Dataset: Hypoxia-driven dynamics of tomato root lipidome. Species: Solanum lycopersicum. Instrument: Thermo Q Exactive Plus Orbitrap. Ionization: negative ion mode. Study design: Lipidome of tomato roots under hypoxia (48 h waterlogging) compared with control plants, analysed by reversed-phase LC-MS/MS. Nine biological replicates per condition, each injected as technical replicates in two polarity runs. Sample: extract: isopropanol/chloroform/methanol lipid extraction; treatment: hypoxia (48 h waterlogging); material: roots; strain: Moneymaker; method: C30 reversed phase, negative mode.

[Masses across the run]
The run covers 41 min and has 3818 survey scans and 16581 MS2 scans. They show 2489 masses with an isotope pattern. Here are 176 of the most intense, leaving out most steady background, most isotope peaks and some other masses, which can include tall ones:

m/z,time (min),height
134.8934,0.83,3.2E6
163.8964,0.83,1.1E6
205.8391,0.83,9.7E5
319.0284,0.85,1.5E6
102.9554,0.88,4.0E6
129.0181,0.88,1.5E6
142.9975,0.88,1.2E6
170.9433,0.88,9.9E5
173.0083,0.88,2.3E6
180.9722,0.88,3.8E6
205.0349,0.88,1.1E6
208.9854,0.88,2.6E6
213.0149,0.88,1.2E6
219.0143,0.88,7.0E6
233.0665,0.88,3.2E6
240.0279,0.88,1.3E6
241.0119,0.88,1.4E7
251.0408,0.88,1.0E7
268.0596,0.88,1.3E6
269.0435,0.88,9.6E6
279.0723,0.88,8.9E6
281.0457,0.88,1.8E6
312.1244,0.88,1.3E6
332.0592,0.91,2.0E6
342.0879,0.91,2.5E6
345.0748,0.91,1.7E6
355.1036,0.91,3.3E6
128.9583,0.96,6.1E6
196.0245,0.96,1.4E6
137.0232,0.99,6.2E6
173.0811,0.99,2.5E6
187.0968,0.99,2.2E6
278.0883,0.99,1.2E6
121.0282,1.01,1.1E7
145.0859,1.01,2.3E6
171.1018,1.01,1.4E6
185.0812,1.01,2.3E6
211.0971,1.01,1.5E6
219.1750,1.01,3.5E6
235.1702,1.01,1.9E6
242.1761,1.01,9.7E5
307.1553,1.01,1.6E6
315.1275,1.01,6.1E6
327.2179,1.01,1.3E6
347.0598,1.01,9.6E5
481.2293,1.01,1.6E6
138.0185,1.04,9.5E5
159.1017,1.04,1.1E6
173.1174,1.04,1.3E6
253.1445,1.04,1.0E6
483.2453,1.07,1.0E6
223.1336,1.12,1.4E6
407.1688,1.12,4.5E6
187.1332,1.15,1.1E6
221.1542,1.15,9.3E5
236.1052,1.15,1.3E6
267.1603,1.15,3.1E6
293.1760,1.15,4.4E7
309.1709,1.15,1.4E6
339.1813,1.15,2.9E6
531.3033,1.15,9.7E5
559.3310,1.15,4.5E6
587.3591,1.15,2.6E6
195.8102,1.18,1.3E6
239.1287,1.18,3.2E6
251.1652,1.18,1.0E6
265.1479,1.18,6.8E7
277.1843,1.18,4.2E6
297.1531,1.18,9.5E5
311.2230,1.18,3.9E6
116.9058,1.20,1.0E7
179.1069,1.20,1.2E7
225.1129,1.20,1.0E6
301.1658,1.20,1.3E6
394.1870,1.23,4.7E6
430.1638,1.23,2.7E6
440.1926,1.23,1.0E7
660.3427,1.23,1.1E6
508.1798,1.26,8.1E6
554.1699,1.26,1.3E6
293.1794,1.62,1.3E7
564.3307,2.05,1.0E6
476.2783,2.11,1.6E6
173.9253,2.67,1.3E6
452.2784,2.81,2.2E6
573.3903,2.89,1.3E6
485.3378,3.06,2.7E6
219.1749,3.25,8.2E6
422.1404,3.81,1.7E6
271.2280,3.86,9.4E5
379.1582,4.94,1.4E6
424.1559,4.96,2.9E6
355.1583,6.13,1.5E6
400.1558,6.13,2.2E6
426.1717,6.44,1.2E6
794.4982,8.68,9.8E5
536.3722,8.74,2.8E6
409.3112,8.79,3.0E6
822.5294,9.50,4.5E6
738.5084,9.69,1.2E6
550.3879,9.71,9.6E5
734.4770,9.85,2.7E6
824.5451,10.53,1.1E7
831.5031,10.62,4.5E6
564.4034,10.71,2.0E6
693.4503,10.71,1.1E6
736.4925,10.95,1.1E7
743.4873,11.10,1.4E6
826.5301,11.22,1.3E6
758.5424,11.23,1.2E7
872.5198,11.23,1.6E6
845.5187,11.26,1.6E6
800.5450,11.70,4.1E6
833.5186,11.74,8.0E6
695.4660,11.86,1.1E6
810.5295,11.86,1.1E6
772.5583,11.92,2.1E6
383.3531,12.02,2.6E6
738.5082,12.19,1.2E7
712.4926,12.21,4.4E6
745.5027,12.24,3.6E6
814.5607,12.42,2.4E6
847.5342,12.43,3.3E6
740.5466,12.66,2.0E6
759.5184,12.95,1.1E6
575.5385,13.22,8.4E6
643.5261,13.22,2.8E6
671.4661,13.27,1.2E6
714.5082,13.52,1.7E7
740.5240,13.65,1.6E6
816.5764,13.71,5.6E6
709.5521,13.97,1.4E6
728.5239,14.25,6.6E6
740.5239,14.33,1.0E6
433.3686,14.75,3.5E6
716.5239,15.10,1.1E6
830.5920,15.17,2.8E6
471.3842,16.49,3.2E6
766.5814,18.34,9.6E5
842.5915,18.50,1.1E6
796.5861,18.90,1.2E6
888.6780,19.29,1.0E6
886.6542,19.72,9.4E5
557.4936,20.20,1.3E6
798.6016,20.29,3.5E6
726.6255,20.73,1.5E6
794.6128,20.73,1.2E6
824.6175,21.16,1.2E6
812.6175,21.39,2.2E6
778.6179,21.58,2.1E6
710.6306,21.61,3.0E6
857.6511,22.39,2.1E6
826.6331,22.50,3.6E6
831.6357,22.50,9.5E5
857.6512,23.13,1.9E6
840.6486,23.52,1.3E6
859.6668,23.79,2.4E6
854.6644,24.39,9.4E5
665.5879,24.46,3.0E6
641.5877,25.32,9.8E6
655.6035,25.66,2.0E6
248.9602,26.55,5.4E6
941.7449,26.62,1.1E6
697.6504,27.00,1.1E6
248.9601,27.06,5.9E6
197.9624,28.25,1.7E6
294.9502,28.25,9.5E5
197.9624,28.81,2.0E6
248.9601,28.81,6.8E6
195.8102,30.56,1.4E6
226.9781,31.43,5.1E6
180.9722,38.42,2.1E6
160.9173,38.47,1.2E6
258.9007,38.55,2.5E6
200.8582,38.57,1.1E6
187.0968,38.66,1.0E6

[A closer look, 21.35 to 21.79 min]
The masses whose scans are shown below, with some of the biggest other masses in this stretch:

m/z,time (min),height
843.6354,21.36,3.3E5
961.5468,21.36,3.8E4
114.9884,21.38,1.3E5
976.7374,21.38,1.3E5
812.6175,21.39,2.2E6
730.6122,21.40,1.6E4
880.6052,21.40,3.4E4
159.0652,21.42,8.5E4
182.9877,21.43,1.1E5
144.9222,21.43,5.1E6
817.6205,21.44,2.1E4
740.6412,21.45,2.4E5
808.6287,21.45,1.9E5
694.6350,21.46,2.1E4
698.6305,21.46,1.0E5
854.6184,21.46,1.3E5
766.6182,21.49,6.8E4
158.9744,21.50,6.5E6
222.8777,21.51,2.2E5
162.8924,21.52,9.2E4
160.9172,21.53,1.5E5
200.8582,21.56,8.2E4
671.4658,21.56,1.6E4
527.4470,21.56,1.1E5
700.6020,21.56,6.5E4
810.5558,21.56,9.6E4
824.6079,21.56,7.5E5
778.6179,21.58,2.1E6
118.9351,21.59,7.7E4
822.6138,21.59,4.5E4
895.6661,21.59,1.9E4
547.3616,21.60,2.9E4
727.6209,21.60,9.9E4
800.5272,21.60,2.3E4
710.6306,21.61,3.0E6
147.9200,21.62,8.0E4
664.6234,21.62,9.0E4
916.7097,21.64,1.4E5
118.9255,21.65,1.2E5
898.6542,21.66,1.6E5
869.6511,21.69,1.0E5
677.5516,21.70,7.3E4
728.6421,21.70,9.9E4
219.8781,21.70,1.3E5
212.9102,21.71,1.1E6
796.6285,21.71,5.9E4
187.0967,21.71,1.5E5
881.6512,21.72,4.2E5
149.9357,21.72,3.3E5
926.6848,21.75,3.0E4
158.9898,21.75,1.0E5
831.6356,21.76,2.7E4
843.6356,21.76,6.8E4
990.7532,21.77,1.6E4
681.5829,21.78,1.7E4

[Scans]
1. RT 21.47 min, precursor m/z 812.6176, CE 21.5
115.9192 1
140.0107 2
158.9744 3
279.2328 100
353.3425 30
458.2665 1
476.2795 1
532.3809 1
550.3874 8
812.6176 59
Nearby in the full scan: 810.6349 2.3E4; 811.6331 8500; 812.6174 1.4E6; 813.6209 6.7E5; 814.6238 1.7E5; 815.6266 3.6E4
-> Lipid: PE 18:2_23:0 (C46H88NO8P, [M-H]-). Chain lengths come from the fragments; sn-positions and double-bond positions are open.
Assigned peaks:
  812.6176 = C46H87NO8P- (precursor)
  550.3874 = C28H57NO7P-
  353.3425 = C23H45O2-
  279.2328 = C18H31O2-

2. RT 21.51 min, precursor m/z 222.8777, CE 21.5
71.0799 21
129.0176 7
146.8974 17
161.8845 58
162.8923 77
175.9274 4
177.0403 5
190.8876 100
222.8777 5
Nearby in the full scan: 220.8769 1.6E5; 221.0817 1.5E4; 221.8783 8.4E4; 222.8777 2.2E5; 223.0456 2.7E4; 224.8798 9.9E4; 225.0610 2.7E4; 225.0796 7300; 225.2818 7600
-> Reads as inorganic or metal-containing ion. Estimated probability 0.80.

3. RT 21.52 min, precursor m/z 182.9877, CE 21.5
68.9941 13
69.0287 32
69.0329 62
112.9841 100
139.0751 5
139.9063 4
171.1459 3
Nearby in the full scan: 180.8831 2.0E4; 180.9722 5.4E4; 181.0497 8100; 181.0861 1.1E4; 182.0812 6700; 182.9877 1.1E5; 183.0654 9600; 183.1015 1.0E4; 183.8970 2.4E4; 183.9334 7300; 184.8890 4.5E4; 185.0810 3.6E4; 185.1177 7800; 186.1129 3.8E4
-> Reads as inorganic or metal-containing ion. A better scan would help confirm this. Estimated probability 0.78.

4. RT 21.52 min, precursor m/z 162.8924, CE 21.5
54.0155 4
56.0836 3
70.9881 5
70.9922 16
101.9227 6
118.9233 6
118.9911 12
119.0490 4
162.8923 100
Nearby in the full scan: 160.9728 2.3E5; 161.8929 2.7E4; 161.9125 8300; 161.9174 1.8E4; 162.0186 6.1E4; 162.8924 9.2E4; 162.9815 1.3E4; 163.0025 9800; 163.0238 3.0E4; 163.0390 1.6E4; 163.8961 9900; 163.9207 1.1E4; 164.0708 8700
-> Reads as inorganic or metal-containing ion. A better scan would help confirm this. Estimated probability 0.78.

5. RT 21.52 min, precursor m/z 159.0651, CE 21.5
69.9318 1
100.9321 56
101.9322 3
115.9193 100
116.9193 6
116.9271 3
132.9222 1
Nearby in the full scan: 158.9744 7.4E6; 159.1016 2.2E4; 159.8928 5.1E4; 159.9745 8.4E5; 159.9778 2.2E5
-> Reads as inorganic or metal-containing ion. Estimated probability 0.80. The spectrum may be mixed.

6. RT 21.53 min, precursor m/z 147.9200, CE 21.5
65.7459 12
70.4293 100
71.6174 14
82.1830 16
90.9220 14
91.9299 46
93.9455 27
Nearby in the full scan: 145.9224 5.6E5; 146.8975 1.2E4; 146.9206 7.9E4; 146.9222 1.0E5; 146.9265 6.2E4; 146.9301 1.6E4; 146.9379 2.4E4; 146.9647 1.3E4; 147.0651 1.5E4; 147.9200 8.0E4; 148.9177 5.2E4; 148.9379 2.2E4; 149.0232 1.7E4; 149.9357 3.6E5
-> Reads as inorganic or metal-containing ion. A better scan would help confirm this. Estimated probability 0.78.

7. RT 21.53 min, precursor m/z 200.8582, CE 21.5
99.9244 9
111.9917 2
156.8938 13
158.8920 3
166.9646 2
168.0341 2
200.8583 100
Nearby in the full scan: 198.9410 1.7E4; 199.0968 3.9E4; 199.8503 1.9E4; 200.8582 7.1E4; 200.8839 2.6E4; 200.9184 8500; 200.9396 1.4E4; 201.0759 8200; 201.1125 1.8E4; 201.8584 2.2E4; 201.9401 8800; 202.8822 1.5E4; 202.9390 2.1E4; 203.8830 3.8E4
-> Reads as inorganic or metal-containing ion. Estimated probability 0.80. The spectrum may be mixed.

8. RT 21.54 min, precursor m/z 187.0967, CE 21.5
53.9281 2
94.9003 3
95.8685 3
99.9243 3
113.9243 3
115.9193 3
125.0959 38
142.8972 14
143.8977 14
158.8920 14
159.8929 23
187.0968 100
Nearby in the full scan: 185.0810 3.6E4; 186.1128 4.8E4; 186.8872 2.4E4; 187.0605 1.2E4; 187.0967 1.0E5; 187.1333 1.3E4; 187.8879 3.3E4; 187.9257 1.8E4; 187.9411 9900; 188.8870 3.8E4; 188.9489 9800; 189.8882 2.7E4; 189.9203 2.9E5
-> Reads as inorganic or metal-containing ion. A better scan would help confirm this. Estimated probability 0.78.

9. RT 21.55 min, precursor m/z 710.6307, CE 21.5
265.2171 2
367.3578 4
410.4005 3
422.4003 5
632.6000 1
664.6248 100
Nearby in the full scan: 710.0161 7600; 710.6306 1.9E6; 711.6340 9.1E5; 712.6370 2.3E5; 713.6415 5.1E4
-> Ion formula C43H84NO6-; adduct and structure open. Estimated probability 1.00. Class: Sphingolipids.
Assigned peaks:
  664.6248 = C42H82NO4-
  422.4003 = C27H52NO2-
  367.3578 = C24H47O2-

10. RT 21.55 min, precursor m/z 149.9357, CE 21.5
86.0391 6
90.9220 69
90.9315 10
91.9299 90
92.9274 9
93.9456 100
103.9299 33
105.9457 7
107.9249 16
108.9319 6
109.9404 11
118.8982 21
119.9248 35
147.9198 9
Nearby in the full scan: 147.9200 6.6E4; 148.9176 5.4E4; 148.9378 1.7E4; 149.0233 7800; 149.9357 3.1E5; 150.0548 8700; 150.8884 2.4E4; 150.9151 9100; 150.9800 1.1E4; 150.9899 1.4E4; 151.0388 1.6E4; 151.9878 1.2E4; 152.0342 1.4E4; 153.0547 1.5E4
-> Reads as inorganic or metal-containing ion. Estimated probability 0.80.

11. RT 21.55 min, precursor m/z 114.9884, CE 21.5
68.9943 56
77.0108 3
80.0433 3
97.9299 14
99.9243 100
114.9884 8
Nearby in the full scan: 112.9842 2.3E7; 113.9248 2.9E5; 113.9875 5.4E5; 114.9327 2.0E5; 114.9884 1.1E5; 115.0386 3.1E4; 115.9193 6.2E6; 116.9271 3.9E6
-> Reads as inorganic or metal-containing ion. A better scan would help confirm this. Estimated probability 0.78. The spectrum may be mixed.

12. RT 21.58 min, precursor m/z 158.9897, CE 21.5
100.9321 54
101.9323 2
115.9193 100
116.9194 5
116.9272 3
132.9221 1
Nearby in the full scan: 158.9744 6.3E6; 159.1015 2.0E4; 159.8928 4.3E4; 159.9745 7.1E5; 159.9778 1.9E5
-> Reads as inorganic or metal-containing ion. Estimated probability 0.80. The spectrum may be mixed.

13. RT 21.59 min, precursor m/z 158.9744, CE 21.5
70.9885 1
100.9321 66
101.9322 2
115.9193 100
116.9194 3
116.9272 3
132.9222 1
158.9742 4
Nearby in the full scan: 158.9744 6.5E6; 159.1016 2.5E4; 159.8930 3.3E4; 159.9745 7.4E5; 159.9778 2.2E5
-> Reads as inorganic or metal-containing ion. Estimated probability 0.80.

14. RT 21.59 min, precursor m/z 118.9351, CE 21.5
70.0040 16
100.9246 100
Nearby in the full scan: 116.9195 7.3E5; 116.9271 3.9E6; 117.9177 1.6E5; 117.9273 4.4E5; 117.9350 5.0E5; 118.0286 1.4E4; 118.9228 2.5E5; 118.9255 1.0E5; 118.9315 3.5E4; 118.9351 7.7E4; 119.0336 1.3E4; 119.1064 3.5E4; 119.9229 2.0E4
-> Reads as inorganic or metal-containing ion. A better scan would help confirm this. Estimated probability 0.78. The spectrum may be mixed.

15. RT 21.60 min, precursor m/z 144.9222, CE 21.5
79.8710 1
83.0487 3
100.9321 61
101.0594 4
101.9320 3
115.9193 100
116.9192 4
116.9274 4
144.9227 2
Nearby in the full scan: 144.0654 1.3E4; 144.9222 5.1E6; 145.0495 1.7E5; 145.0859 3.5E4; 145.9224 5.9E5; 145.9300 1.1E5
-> Reads as inorganic or metal-containing ion. Estimated probability 0.80.

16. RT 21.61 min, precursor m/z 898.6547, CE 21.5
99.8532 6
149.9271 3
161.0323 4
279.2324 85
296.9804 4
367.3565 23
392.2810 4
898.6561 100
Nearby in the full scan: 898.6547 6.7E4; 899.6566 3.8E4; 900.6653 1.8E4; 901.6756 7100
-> Ion C50H93NO10P-, likely [M-H]- of C50H94NO10P; structure open. Estimated probability 0.87. Class: Glycerophospholipids.
Assigned peaks:
  898.6561 = C50H93NO10P- (precursor)
  392.2810 = C23H38NO4-
  296.9804 = C11H6O8P-
  279.2324 = C18H31O2-

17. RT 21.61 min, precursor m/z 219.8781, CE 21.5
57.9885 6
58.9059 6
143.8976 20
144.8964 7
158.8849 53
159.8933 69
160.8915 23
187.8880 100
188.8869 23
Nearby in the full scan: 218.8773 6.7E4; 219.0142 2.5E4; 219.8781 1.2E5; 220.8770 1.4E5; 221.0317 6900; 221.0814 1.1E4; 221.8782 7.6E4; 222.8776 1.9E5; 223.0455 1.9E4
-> Reads as inorganic or metal-containing ion. Estimated probability 0.80.

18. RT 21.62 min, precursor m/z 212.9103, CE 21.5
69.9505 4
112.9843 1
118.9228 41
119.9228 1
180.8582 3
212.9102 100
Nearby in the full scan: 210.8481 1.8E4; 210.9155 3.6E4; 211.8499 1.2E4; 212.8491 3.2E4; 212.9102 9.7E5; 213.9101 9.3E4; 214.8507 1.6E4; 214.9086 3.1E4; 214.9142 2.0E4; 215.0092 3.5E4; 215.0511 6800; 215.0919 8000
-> Reads as inorganic or metal-containing ion. Estimated probability 0.80.

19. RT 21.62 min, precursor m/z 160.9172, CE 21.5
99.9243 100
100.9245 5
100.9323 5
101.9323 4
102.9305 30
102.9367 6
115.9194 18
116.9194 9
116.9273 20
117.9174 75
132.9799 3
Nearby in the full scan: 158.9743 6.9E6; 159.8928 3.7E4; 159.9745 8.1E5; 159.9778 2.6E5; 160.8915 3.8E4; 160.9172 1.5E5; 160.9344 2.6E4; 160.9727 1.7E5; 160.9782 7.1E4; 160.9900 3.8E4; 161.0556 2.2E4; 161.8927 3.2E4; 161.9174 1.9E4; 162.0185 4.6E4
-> Reads as inorganic or metal-containing ion. Estimated probability 0.80. The spectrum may be mixed.

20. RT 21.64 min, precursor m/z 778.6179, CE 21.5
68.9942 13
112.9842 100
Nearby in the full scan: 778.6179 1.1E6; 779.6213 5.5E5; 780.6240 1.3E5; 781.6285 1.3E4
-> Appears at about the same time as scan 9, and together they fit one molecule, C42H83NO4, as [M+HCOO]- there and [M+HCOO+HCOONa]- here. So this ion is probably C44H85NNaO8-.

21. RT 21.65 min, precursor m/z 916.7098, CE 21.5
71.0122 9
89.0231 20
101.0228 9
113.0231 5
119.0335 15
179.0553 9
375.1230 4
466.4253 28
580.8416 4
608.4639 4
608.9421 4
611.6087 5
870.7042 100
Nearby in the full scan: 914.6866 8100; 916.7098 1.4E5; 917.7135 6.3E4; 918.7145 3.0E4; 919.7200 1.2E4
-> Ion formula C51H98NO12-; adduct and structure open. Estimated probability 0.98. Class: Sphingolipids.
Assigned peaks:
  870.7042 = C50H96NO10-
  466.4253 = C29H56NO3-
  179.0553 = C6H11O6-

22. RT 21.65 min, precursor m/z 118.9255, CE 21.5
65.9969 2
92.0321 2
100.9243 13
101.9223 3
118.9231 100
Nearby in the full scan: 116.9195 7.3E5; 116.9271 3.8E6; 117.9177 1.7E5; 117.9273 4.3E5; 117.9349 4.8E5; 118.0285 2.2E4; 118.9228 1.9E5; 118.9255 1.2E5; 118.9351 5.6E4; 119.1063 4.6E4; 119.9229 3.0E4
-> Reads as inorganic or metal-containing ion. Estimated probability 0.65. The spectrum may be mixed.

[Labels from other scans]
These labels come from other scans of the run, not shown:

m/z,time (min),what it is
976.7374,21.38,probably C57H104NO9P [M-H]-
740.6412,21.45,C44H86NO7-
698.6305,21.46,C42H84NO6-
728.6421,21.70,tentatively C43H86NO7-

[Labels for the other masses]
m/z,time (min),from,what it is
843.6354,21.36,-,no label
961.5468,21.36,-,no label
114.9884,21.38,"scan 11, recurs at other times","probably an inorganic or metal-containing ion (perhaps background, or a peak's tail)"
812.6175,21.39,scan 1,"PE 18:2_23:0, C46H88NO8P [M-H]-"
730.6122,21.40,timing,probably [M+Cl]- of the molecule that gives 740.6412 (C43H85NO5)
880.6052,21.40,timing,probably [M-H+HCOONa]- of the molecule that gives 812.6175 (PE 18:2_23:0)
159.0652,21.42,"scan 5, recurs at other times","probably an inorganic or metal-containing ion (perhaps background, or a peak's tail)"
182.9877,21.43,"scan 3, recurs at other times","probably an inorganic or metal-containing ion (perhaps background, or a peak's tail)"
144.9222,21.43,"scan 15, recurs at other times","probably an inorganic or metal-containing ion (perhaps background, or a peak's tail)"
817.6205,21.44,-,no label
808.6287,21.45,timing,probably [M+HCOO+HCOONa]- of the molecule that gives 740.6412 (C43H85NO5)
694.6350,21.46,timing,probably [M-H]- of the molecule that gives 740.6412 (C43H85NO5)
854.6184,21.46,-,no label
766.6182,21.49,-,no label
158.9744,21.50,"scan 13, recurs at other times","probably an inorganic or metal-containing ion (perhaps background, or a peak's tail)"
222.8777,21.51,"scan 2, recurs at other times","probably an inorganic or metal-containing ion (perhaps background, or a peak's tail)"
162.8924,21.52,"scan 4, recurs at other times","probably an inorganic or metal-containing ion (perhaps background, or a peak's tail)"
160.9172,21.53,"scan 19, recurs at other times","probably an inorganic or metal-containing ion (perhaps background, or a peak's tail)"
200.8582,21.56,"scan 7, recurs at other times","probably an inorganic or metal-containing ion (perhaps background, or a peak's tail)"
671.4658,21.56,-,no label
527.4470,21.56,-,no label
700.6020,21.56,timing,probably [M+Cl]- of the molecule that gives 710.6306 (C42H83NO4)
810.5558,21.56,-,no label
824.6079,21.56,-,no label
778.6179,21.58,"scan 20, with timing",probably [M+HCOO+HCOONa]- of the molecule that gives 710.6306 (C42H83NO4)
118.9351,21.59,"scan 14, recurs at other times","probably an inorganic or metal-containing ion (perhaps background, or a peak's tail)"
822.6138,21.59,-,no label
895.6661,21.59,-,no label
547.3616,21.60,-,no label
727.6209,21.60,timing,probably [M+NO3]- of the molecule that gives 710.6306 (C42H83NO4)
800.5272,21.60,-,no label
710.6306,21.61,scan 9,"C43H84NO6-, which with 664.6234, 700.6020, 727.6209 and 778.6179 fits [M+HCOO]- of C42H83NO4"
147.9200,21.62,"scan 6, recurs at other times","probably an inorganic or metal-containing ion (perhaps background, or a peak's tail)"
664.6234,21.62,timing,probably [M-H]- of the molecule that gives 710.6306 (C42H83NO4)
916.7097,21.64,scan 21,C51H98NO12-
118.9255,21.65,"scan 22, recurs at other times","probably an inorganic or metal-containing ion (perhaps background, or a peak's tail)"
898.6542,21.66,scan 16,probably C50H94NO10P [M-H]-
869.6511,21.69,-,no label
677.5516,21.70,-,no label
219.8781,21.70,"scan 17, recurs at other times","probably an inorganic or metal-containing ion (perhaps background, or a peak's tail)"
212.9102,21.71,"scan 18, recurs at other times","probably an inorganic or metal-containing ion (perhaps background, or a peak's tail)"
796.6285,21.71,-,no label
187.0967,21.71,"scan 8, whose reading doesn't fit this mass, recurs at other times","no label (perhaps background, or a peak's tail)"
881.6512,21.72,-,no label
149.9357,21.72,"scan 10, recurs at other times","probably an inorganic or metal-containing ion (perhaps background, or a peak's tail)"
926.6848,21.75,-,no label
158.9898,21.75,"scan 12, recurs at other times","probably an inorganic or metal-containing ion (perhaps background, or a peak's tail)"
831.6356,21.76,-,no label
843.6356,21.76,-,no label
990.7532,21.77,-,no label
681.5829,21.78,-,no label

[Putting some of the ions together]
- At 21.39 min, 2 masses probably come from one molecule, PE 18:2_23:0 (C46H88NO8P): 812.6175 [M-H]- and 880.6052 [M-H+HCOONa]-.
- At 21.45 min, 4 masses probably come from one molecule, C43H85NO5: 740.6412 [M+HCOO]-, 694.6350 [M-H]-, 730.6122 [M+Cl]- and 808.6287 [M+HCOO+HCOONa]-.
- At 21.61 min, 5 masses probably come from one molecule, C42H83NO4: 710.6306 [M+HCOO]-, 664.6234 [M-H]-, 700.6020 [M+Cl]-, 727.6209 [M+NO3]- and 778.6179 [M+HCOO+HCOONa]-.